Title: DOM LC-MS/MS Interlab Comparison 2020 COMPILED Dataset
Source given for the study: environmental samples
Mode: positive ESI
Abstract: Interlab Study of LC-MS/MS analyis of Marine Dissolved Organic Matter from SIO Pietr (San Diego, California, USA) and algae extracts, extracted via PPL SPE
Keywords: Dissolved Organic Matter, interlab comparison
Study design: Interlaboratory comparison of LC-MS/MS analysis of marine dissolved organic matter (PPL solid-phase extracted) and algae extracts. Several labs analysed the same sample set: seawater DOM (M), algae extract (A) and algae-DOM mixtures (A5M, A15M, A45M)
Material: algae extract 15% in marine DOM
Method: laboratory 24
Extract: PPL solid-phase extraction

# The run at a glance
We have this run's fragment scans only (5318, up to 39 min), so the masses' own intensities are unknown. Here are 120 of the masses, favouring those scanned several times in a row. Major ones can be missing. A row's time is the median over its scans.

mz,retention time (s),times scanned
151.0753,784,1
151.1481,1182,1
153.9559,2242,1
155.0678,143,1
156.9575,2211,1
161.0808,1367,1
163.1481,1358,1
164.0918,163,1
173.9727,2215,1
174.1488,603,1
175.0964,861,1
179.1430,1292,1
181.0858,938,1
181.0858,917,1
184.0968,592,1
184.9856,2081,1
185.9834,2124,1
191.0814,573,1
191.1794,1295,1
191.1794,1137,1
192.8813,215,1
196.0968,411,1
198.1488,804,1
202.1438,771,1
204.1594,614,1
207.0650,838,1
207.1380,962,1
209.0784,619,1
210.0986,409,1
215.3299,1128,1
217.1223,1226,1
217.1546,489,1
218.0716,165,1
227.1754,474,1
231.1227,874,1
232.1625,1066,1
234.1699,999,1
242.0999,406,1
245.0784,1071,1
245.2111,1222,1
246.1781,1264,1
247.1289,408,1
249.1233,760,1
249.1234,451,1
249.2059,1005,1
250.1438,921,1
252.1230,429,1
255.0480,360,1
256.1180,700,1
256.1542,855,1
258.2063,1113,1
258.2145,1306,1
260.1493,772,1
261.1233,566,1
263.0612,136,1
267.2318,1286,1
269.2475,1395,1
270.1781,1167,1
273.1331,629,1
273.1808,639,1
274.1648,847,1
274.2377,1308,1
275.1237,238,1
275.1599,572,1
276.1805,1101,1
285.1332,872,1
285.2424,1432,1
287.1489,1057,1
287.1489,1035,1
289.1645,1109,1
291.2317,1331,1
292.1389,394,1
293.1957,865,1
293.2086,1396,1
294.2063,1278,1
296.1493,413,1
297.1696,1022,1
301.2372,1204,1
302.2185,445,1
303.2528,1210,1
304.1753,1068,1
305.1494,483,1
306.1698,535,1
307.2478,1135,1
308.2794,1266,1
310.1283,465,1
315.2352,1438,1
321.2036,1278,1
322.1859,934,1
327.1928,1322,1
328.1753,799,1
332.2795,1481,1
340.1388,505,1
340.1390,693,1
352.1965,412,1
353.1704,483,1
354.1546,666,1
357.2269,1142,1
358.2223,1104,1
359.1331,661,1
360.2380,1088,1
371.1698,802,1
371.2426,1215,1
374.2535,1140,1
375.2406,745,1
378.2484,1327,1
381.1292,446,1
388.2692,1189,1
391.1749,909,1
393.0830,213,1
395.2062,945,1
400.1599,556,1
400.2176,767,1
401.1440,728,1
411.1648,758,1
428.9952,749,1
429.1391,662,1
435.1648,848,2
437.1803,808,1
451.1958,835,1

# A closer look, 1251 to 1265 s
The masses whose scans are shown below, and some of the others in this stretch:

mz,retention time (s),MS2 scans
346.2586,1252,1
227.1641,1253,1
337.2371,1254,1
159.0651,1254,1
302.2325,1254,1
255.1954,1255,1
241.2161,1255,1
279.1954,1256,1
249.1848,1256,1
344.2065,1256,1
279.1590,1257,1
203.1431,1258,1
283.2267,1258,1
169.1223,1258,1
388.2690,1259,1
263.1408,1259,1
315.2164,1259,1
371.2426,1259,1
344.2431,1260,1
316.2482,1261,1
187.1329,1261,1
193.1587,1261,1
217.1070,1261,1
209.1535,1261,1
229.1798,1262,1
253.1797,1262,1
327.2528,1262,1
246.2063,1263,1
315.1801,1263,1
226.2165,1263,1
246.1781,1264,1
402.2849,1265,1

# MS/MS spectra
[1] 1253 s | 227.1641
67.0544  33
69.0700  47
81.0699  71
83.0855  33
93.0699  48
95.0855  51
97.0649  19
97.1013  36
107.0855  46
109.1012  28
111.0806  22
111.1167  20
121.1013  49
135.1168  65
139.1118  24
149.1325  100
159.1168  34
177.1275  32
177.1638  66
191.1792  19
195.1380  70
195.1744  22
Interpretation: Ion formula C13H23O3+; adduct and structure open.
Assigned peaks: 67.0544 = C5H7+; 69.0700 = C5H9+; 81.0699 = C6H9+; 83.0855 = C6H11+; 93.0699 = C7H9+; 95.0855 = C7H11+; 97.0649 = C6H9O+; 97.1013 = C7H13+; 107.0855 = C8H11+; 109.1012 = C8H13+; 111.0806 = C7H11O+; 111.1167 = C8H15+; 121.1013 = C9H13+; 135.1168 = C10H15+; 139.1118 = C9H15O+; 149.1325 = C11H17+; 159.1168 = C12H15+; 177.1275 = C12H17O+; 195.1380 = C12H19O2+

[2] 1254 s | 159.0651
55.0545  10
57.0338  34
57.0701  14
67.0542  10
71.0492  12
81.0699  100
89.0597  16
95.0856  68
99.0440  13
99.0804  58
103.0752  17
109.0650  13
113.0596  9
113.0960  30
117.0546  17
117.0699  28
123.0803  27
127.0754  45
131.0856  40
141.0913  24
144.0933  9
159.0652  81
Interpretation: Ion C7H11O4+, likely [M+H]+ of C7H10O4; structure open.
Assigned peaks: 55.0545 = C4H7+; 57.0338 = C3H5O+; 57.0701 = C4H9+; 67.0542 = C5H7+; 71.0492 = C4H7O+; 81.0699 = C6H9+; 89.0597 = C4H9O2+; 99.0440 = C5H7O2+; 103.0752 = C5H11O2+; 113.0596 = C6H9O2+; 117.0546 = C5H9O3+; 159.0652 = precursor

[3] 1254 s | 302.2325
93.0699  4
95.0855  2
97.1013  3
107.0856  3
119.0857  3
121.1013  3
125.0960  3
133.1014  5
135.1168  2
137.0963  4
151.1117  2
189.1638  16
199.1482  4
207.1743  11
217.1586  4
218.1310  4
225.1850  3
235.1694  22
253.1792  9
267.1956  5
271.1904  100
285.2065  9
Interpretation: Ion formula C16H32NO4+; adduct and structure open.
Assigned peaks: 133.1014 = C10H13+; 189.1638 = C14H21+; 207.1743 = C14H23O+; 217.1586 = C15H21O+; 235.1694 = C15H23O2+; 253.1792 = C15H25O3+; 267.1956 = C16H27O3+; 271.1904 = C15H27O4+; 285.2065 = C16H29O4+

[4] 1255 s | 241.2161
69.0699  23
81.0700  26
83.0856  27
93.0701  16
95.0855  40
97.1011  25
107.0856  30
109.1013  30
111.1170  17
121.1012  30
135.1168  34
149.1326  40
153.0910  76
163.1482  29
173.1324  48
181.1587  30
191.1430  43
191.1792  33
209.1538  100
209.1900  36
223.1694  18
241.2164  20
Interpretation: Ion formula C15H29O2+; adduct and structure open.
Assigned peaks: 69.0699 = C5H9+; 81.0700 = C6H9+; 83.0856 = C6H11+; 93.0701 = C7H9+; 95.0855 = C7H11+; 97.1011 = C7H13+; 107.0856 = C8H11+; 109.1013 = C8H13+; 111.1170 = C8H15+; 121.1012 = C9H13+; 163.1482 = C12H19+; 181.1587 = C12H21O+; 191.1792 = C14H23+; 209.1900 = C14H25O+; 241.2164 = precursor

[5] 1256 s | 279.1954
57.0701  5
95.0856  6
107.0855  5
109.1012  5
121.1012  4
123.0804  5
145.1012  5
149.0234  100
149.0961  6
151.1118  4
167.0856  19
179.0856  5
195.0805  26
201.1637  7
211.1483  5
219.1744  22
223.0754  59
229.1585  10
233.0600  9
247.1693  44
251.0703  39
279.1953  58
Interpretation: Ion formula C17H27O3+; adduct and structure open.

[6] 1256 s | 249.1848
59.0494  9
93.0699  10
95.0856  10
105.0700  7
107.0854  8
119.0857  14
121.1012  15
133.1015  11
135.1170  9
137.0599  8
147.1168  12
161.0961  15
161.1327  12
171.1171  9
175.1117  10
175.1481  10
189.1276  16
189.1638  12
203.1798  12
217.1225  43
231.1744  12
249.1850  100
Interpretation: Ion formula C16H25O2+; adduct and structure open.
Assigned peaks: 59.0494 = C3H7O+; 93.0699 = C7H9+; 95.0856 = C7H11+; 105.0700 = C8H9+; 107.0854 = C8H11+; 119.0857 = C9H11+; 121.1012 = C9H13+; 133.1015 = C10H13+; 135.1170 = C10H15+; 137.0599 = C8H9O2+; 147.1168 = C11H15+; 161.0961 = C11H13O+; 161.1327 = C12H17+; 171.1171 = C13H15+; 175.1117 = C12H15O+; 175.1481 = C13H19+; 189.1276 = C13H17O+; 189.1638 = C14H21+; 203.1798 = C15H23+; 231.1744 = C16H23O+; 249.1850 = precursor

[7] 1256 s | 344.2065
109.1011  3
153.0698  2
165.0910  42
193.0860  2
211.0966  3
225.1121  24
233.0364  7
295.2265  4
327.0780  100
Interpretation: Tentative composition C17H30NO6+. This spectrum alone may not be enough to confirm it. Much of the strong signal is not assigned to this ion.

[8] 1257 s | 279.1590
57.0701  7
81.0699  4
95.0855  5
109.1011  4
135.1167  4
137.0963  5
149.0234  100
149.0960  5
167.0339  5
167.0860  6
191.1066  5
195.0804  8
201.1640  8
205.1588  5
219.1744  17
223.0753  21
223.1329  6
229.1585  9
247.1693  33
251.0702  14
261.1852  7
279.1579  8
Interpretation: [M+H]+ of C16H22O4; a weak lead is Butyl isobutyl phthalate, CCCCOC(=O)c1ccccc1C(=O)OCC(C)C or something close to it.
Assigned peaks: 57.0701 = C4H9+; 95.0855 = C7H11+; 109.1011 = C8H13+; 135.1167 = C10H15+; 137.0963 = C9H13O+; 149.0234 = C8H5O3+; 149.0960 = C10H13O+; 167.0339 = C8H7O4+; 167.0860 = C13H11+; 191.1066 = C12H15O2+; 195.0804 = C14H11O+; 201.1640 = C15H21+; 205.1588 = C14H21O+; 223.1329 = C13H19O3+; 279.1579 = precursor

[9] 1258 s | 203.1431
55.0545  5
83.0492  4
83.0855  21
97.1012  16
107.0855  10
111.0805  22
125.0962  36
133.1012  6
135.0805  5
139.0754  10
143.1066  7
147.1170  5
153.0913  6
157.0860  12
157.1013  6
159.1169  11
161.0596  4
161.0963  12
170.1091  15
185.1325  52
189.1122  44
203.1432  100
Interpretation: Ion formula C14H19O+; adduct and structure open.
Assigned peaks: 55.0545 = C4H7+; 83.0492 = C5H7O+; 83.0855 = C6H11+; 97.1012 = C7H13+; 107.0855 = C8H11+; 111.0805 = C7H11O+; 125.0962 = C8H13O+; 133.1012 = C10H13+; 135.0805 = C9H11O+; 147.1170 = C11H15+; 157.1013 = C12H13+; 159.1169 = C12H15+; 161.0963 = C11H13O+; 170.1091 = C13H14+•; 185.1325 = C14H17+; 203.1432 = precursor

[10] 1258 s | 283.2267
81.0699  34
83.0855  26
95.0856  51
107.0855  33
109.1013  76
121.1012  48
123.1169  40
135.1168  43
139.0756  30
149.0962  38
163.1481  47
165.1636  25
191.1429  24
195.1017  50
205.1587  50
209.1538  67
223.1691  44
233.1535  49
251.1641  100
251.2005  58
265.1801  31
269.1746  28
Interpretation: Tentative composition C17H31O3+.
Assigned peaks: 81.0699 = C6H9+; 83.0855 = C6H11+; 95.0856 = C7H11+; 107.0855 = C8H11+; 109.1013 = C8H13+; 121.1012 = C9H13+; 123.1169 = C9H15+; 135.1168 = C10H15+; 139.0756 = C8H11O2+; 149.0962 = C10H13O+; 163.1481 = C12H19+; 165.1636 = C12H21+; 205.1587 = C14H21O+; 209.1538 = C13H21O2+; 223.1691 = C14H23O2+; 251.2005 = C16H27O2+

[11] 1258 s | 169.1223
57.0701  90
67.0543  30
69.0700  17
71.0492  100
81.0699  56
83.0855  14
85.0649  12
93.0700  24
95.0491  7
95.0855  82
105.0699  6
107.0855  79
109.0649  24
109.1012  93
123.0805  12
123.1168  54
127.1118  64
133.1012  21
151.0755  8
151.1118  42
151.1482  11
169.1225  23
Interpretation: Ion formula C10H17O2+; adduct and structure open.
Assigned peaks: 57.0701 = C4H9+; 67.0543 = C5H7+; 69.0700 = C5H9+; 71.0492 = C4H7O+; 81.0699 = C6H9+; 83.0855 = C6H11+; 85.0649 = C5H9O+; 93.0700 = C7H9+; 95.0491 = C6H7O+; 95.0855 = C7H11+; 105.0699 = C8H9+; 107.0855 = C8H11+; 109.0649 = C7H9O+; 109.1012 = C8H13+; 123.0805 = C8H11O+; 123.1168 = C9H15+; 127.1118 = C8H15O+; 133.1012 = C10H13+; 151.1118 = C10H15O+; 169.1225 = precursor

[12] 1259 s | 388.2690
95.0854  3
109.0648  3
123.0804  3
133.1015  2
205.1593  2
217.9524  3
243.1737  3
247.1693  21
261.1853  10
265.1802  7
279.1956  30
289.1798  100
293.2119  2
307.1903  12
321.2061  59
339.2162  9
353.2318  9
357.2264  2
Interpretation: Ion C20H38NO6+, likely [M+NH4]+ of C20H34O6; structure open.
Assigned peaks: 261.1853 = C17H25O2+; 279.1956 = C17H27O3+; 289.1798 = C18H25O3+; 307.1903 = C18H27O4+; 321.2061 = C19H29O4+; 339.2162 = C19H31O5+; 353.2318 = C20H33O5+

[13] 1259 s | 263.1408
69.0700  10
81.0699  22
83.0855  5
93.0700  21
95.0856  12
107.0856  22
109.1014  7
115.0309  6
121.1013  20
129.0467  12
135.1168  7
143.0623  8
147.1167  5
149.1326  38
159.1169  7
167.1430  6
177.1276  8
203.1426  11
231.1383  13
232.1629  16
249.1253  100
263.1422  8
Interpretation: By mass alone: 167.1430 C11H19O+, 159.1169 C12H15+, 149.1326 C11H17+, 147.1167 C11H15+, 135.1168 C10H15+, 121.1013 C9H13+, 109.1014 C8H13+, 107.0856 C8H11+, 95.0856 C7H11+, 93.0700 C7H9+, 83.0855 C6H11+, 81.0699 C6H9+, 69.0700 C5H9+. Ranked ion formulas (unconfirmed): C14H24KO2+, score 0.13; C12H24O4P+, score 0.10.

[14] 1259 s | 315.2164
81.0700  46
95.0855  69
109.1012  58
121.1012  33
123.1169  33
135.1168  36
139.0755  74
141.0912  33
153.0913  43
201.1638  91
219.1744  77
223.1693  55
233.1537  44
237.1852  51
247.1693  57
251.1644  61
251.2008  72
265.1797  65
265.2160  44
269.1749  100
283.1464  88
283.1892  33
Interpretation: Ion C17H31O5+, likely [M+H]+ of C17H30O5; structure open.
Assigned peaks: 81.0700 = C6H9+; 95.0855 = C7H11+; 109.1012 = C8H13+; 121.1012 = C9H13+; 123.1169 = C9H15+; 135.1168 = C10H15+; 139.0755 = C8H11O2+; 141.0912 = C8H13O2+; 153.0913 = C9H13O2+; 201.1638 = C15H21+; 219.1744 = C15H23O+; 223.1693 = C14H23O2+; 233.1537 = C15H21O2+; 237.1852 = C15H25O2+; 247.1693 = C16H23O2+; 251.1644 = C15H23O3+; 251.2008 = C16H27O2+; 265.1797 = C16H25O3+; 269.1749 = C15H25O4+

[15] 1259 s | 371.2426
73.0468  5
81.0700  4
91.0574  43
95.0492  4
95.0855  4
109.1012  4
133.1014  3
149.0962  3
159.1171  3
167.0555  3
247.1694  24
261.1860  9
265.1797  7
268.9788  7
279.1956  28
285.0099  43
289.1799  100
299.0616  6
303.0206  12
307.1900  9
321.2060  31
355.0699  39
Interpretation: Elutes with scan 12, and the two masses fit one molecule, C20H34O6, as [M+NH4]+ there and [M+H]+ here. That would make the ion C20H35O6+.

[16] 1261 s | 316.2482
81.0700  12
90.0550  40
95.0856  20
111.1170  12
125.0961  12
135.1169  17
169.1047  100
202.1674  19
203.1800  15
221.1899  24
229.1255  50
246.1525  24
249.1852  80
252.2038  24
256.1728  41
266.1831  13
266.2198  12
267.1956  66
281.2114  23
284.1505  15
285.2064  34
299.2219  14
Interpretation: Ion formula C17H34NO4+; adduct and structure open.
Assigned peaks: 81.0700 = C6H9+; 95.0856 = C7H11+; 111.1170 = C8H15+; 125.0961 = C8H13O+; 135.1169 = C10H15+; 203.1800 = C15H23+; 221.1899 = C15H25O+; 249.1852 = C16H25O2+; 267.1956 = C16H27O3+; 281.2114 = C17H29O3+; 285.2064 = C16H29O4+; 299.2219 = C17H31O4+

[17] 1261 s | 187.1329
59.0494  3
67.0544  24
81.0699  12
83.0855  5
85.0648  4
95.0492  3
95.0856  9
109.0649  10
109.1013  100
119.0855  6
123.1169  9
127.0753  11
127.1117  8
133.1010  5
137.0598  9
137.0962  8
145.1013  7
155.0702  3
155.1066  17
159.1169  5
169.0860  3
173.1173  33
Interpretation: Ion formula C10H19O3+; adduct and structure open.
Assigned peaks: 67.0544 = C5H7+; 81.0699 = C6H9+; 83.0855 = C6H11+; 85.0648 = C5H9O+; 95.0856 = C7H11+; 109.0649 = C7H9O+; 109.1013 = C8H13+; 119.0855 = C9H11+; 123.1169 = C9H15+; 127.0753 = C7H11O2+; 127.1117 = C8H15O+; 133.1010 = C10H13+; 137.0962 = C9H13O+; 155.1066 = C9H15O2+; 173.1173 = C9H17O3+

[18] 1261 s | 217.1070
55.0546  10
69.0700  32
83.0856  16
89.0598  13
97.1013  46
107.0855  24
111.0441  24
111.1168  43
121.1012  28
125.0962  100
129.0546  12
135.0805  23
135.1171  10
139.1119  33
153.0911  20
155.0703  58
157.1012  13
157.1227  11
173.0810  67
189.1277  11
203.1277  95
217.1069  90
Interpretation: Ion C10H17O5+, likely [M+H]+ of C10H16O5; structure open.
Assigned peaks: 55.0546 = C4H7+; 69.0700 = C5H9+; 83.0856 = C6H11+; 89.0598 = C4H9O2+; 97.1013 = C7H13+; 107.0855 = C8H11+; 111.0441 = C6H7O2+; 111.1168 = C8H15+; 121.1012 = C9H13+; 125.0962 = C8H13O+; 129.0546 = C6H9O3+; 135.0805 = C9H11O+; 139.1119 = C9H15O+; 153.0911 = C9H13O2+; 155.0703 = C8H11O3+; 173.0810 = C8H13O4+; 217.1069 = precursor
Structure candidates, most likely first: Lactone G (AA-DEG), O=C1CCCCC(=O)OCCOCCO1 as [M+H]+ (0.12); bis(2-hydroxyethyl) hexanedioate, O=C(CCCCC(=O)OCCO)OCCO as [M+H-H2O]+ (0.05); 6-[2-(2-hydroxyethoxy)ethoxy]-6-oxohexanoic acid, O=C(O)CCCCC(=O)OCCOCCO as [M+H-H2O]+ (0.04); something else (0.79)

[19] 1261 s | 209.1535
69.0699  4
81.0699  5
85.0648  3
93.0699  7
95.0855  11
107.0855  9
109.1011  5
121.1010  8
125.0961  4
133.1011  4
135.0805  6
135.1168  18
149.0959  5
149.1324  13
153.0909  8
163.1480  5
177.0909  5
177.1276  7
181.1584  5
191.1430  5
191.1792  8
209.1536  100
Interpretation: Ion formula C13H21O2+; adduct and structure open.
Assigned peaks: 69.0699 = C5H9+; 81.0699 = C6H9+; 85.0648 = C5H9O+; 93.0699 = C7H9+; 95.0855 = C7H11+; 107.0855 = C8H11+; 109.1011 = C8H13+; 121.1010 = C9H13+; 125.0961 = C8H13O+; 133.1011 = C10H13+; 135.0805 = C9H11O+; 135.1168 = C10H15+; 149.0959 = C10H13O+; 149.1324 = C11H17+; 153.0909 = C9H13O2+; 163.1480 = C12H19+; 177.1276 = C12H17O+; 181.1584 = C12H21O+; 191.1430 = C13H19O+; 209.1536 = precursor

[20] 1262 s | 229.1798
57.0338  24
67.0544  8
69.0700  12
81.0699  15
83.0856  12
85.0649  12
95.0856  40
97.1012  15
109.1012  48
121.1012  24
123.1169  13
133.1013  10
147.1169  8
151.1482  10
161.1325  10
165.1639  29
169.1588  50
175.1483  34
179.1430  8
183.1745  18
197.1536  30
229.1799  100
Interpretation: Ion formula C13H25O3+; adduct and structure open.
Assigned peaks: 57.0338 = C3H5O+; 67.0544 = C5H7+; 69.0700 = C5H9+; 81.0699 = C6H9+; 83.0856 = C6H11+; 85.0649 = C5H9O+; 95.0856 = C7H11+; 97.1012 = C7H13+; 109.1012 = C8H13+; 121.1012 = C9H13+; 123.1169 = C9H15+; 133.1013 = C10H13+; 147.1169 = C11H15+; 151.1482 = C11H19+; 161.1325 = C12H17+; 165.1639 = C12H21+; 169.1588 = C11H21O+; 175.1483 = C13H19+; 179.1430 = C12H19O+; 183.1745 = C12H23O+; 197.1536 = C12H21O2+; 229.1799 = precursor

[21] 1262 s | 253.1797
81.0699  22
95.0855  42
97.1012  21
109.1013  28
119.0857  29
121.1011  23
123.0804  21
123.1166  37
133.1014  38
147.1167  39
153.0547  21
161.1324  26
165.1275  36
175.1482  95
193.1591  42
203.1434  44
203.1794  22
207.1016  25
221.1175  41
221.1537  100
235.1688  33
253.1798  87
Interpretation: Ion formula C15H25O3+; adduct and structure open.
Assigned peaks: 81.0699 = C6H9+; 95.0855 = C7H11+; 97.1012 = C7H13+; 109.1013 = C8H13+; 119.0857 = C9H11+; 121.1011 = C9H13+; 123.0804 = C8H11O+; 123.1166 = C9H15+; 133.1014 = C10H13+; 147.1167 = C11H15+; 153.0547 = C8H9O3+; 161.1324 = C12H17+; 165.1275 = C11H17O+; 175.1482 = C13H19+; 193.1591 = C13H21O+; 203.1434 = C14H19O+; 221.1537 = C14H21O2+; 235.1688 = C15H23O2+; 253.1798 = precursor

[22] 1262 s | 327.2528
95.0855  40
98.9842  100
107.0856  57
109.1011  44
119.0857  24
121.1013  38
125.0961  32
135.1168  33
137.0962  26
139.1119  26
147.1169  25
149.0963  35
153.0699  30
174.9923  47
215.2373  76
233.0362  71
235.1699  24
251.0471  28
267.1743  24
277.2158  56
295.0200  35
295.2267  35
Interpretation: Ion C19H35O4+, likely [M+H]+ of C19H34O4; structure open.
Assigned peaks: 95.0855 = C7H11+; 107.0856 = C8H11+; 109.1011 = C8H13+; 119.0857 = C9H11+; 121.1013 = C9H13+; 125.0961 = C8H13O+; 135.1168 = C10H15+; 137.0962 = C9H13O+; 139.1119 = C9H15O+; 147.1169 = C11H15+; 149.0963 = C10H13O+; 215.2373 = C14H31O+; 277.2158 = C18H29O2+; 295.2267 = C18H31O3+

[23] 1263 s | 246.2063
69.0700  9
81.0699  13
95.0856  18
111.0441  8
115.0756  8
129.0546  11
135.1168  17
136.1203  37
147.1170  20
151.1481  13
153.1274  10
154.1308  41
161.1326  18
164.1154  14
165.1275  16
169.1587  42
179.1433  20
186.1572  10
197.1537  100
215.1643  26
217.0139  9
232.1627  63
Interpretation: Ion C13H28NO3+, likely [M+NH4]+ of C13H24O3; structure open.
Assigned peaks: 69.0700 = C5H9+; 81.0699 = C6H9+; 95.0856 = C7H11+; 111.0441 = C6H7O2+; 115.0756 = C6H11O2+; 129.0546 = C6H9O3+; 135.1168 = C10H15+; 147.1170 = C11H15+; 151.1481 = C11H19+; 153.1274 = C10H17O+; 161.1326 = C12H17+; 165.1275 = C11H17O+; 169.1587 = C11H21O+; 179.1433 = C12H19O+; 197.1537 = C12H21O2+; 215.1643 = C12H23O3+

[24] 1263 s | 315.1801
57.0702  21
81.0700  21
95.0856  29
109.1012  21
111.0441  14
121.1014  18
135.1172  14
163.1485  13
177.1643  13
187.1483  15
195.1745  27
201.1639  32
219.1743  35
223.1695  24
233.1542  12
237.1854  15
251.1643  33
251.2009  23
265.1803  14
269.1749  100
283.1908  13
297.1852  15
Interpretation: Tentative composition C16H27O6+.
Assigned peaks: 57.0702 = C4H9+; 81.0700 = C6H9+; 95.0856 = C7H11+; 109.1012 = C8H13+; 111.0441 = C6H7O2+; 121.1014 = C9H13+; 135.1172 = C10H15+; 163.1485 = C12H19+; 177.1643 = C13H21+; 187.1483 = C14H19+; 195.1745 = C13H23O+; 201.1639 = C15H21+; 219.1743 = C15H23O+; 223.1695 = C14H23O2+; 233.1542 = C15H21O2+; 237.1854 = C15H25O2+; 251.1643 = C15H23O3+; 269.1749 = C15H25O4+

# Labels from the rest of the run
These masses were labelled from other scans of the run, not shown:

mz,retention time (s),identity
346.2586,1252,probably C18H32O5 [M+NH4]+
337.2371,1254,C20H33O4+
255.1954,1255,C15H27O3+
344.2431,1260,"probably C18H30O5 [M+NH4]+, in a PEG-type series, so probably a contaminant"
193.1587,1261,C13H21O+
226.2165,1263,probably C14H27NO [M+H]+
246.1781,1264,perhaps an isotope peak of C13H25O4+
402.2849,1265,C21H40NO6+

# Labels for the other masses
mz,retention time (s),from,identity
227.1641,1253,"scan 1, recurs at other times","C13H23O3+ (perhaps background, or a peak's tail)"
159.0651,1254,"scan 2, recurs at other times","probably C7H10O4 [M+H]+ (perhaps background, or a peak's tail)"
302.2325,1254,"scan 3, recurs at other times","C16H32NO4+ (perhaps background, or a peak's tail)"
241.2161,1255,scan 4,C15H29O2+
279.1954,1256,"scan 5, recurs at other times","probably C17H27O3+ (perhaps background, or a peak's tail)"
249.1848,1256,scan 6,C16H25O2+
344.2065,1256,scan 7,tentatively C17H30NO6+ (the spectrum may be mixed)
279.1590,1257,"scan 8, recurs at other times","tentatively Butyl isobutyl phthalate or an isomer, C16H22O4 [M+H]+, usually a lab contaminant (perhaps background, or a peak's tail)"
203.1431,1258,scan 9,C14H19O+
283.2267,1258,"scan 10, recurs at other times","tentatively C17H31O3+ (perhaps background, or a peak's tail)"
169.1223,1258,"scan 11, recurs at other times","C10H17O2+ (perhaps background, or a peak's tail)"
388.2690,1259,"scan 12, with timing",probably [M+NH4]+ of the molecule that gives 371.2426 (C20H34O6)
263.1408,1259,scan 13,unknown
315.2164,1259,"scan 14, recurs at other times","probably C17H30O5 [M+H]+ (perhaps background, or a peak's tail)"
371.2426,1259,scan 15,probably C20H34O6 [M+H]+ (the spectrum may be mixed)
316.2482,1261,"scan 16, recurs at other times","C17H34NO4+ (perhaps background, or a peak's tail)"
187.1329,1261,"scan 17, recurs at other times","C10H19O3+ (perhaps background, or a peak's tail)"
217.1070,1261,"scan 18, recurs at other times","probably C10H16O5 [M+H]+ (perhaps background, or a peak's tail)"
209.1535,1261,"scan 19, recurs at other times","C13H21O2+ (perhaps background, or a peak's tail)"
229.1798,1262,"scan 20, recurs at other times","C13H25O3+ (perhaps background, or a peak's tail)"
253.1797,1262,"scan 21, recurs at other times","C15H25O3+ (perhaps background, or a peak's tail)"
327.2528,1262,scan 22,probably C19H34O4 [M+H]+
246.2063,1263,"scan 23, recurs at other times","probably C13H24O3 [M+NH4]+ (perhaps background, or a peak's tail)"
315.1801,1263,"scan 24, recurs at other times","tentatively C16H27O6+ (perhaps background, or a peak's tail)"

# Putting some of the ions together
- At 1259 s, 2 masses probably come from one molecule, C20H34O6: 371.2426 [M+H]+ and 388.2690 [M+NH4]+.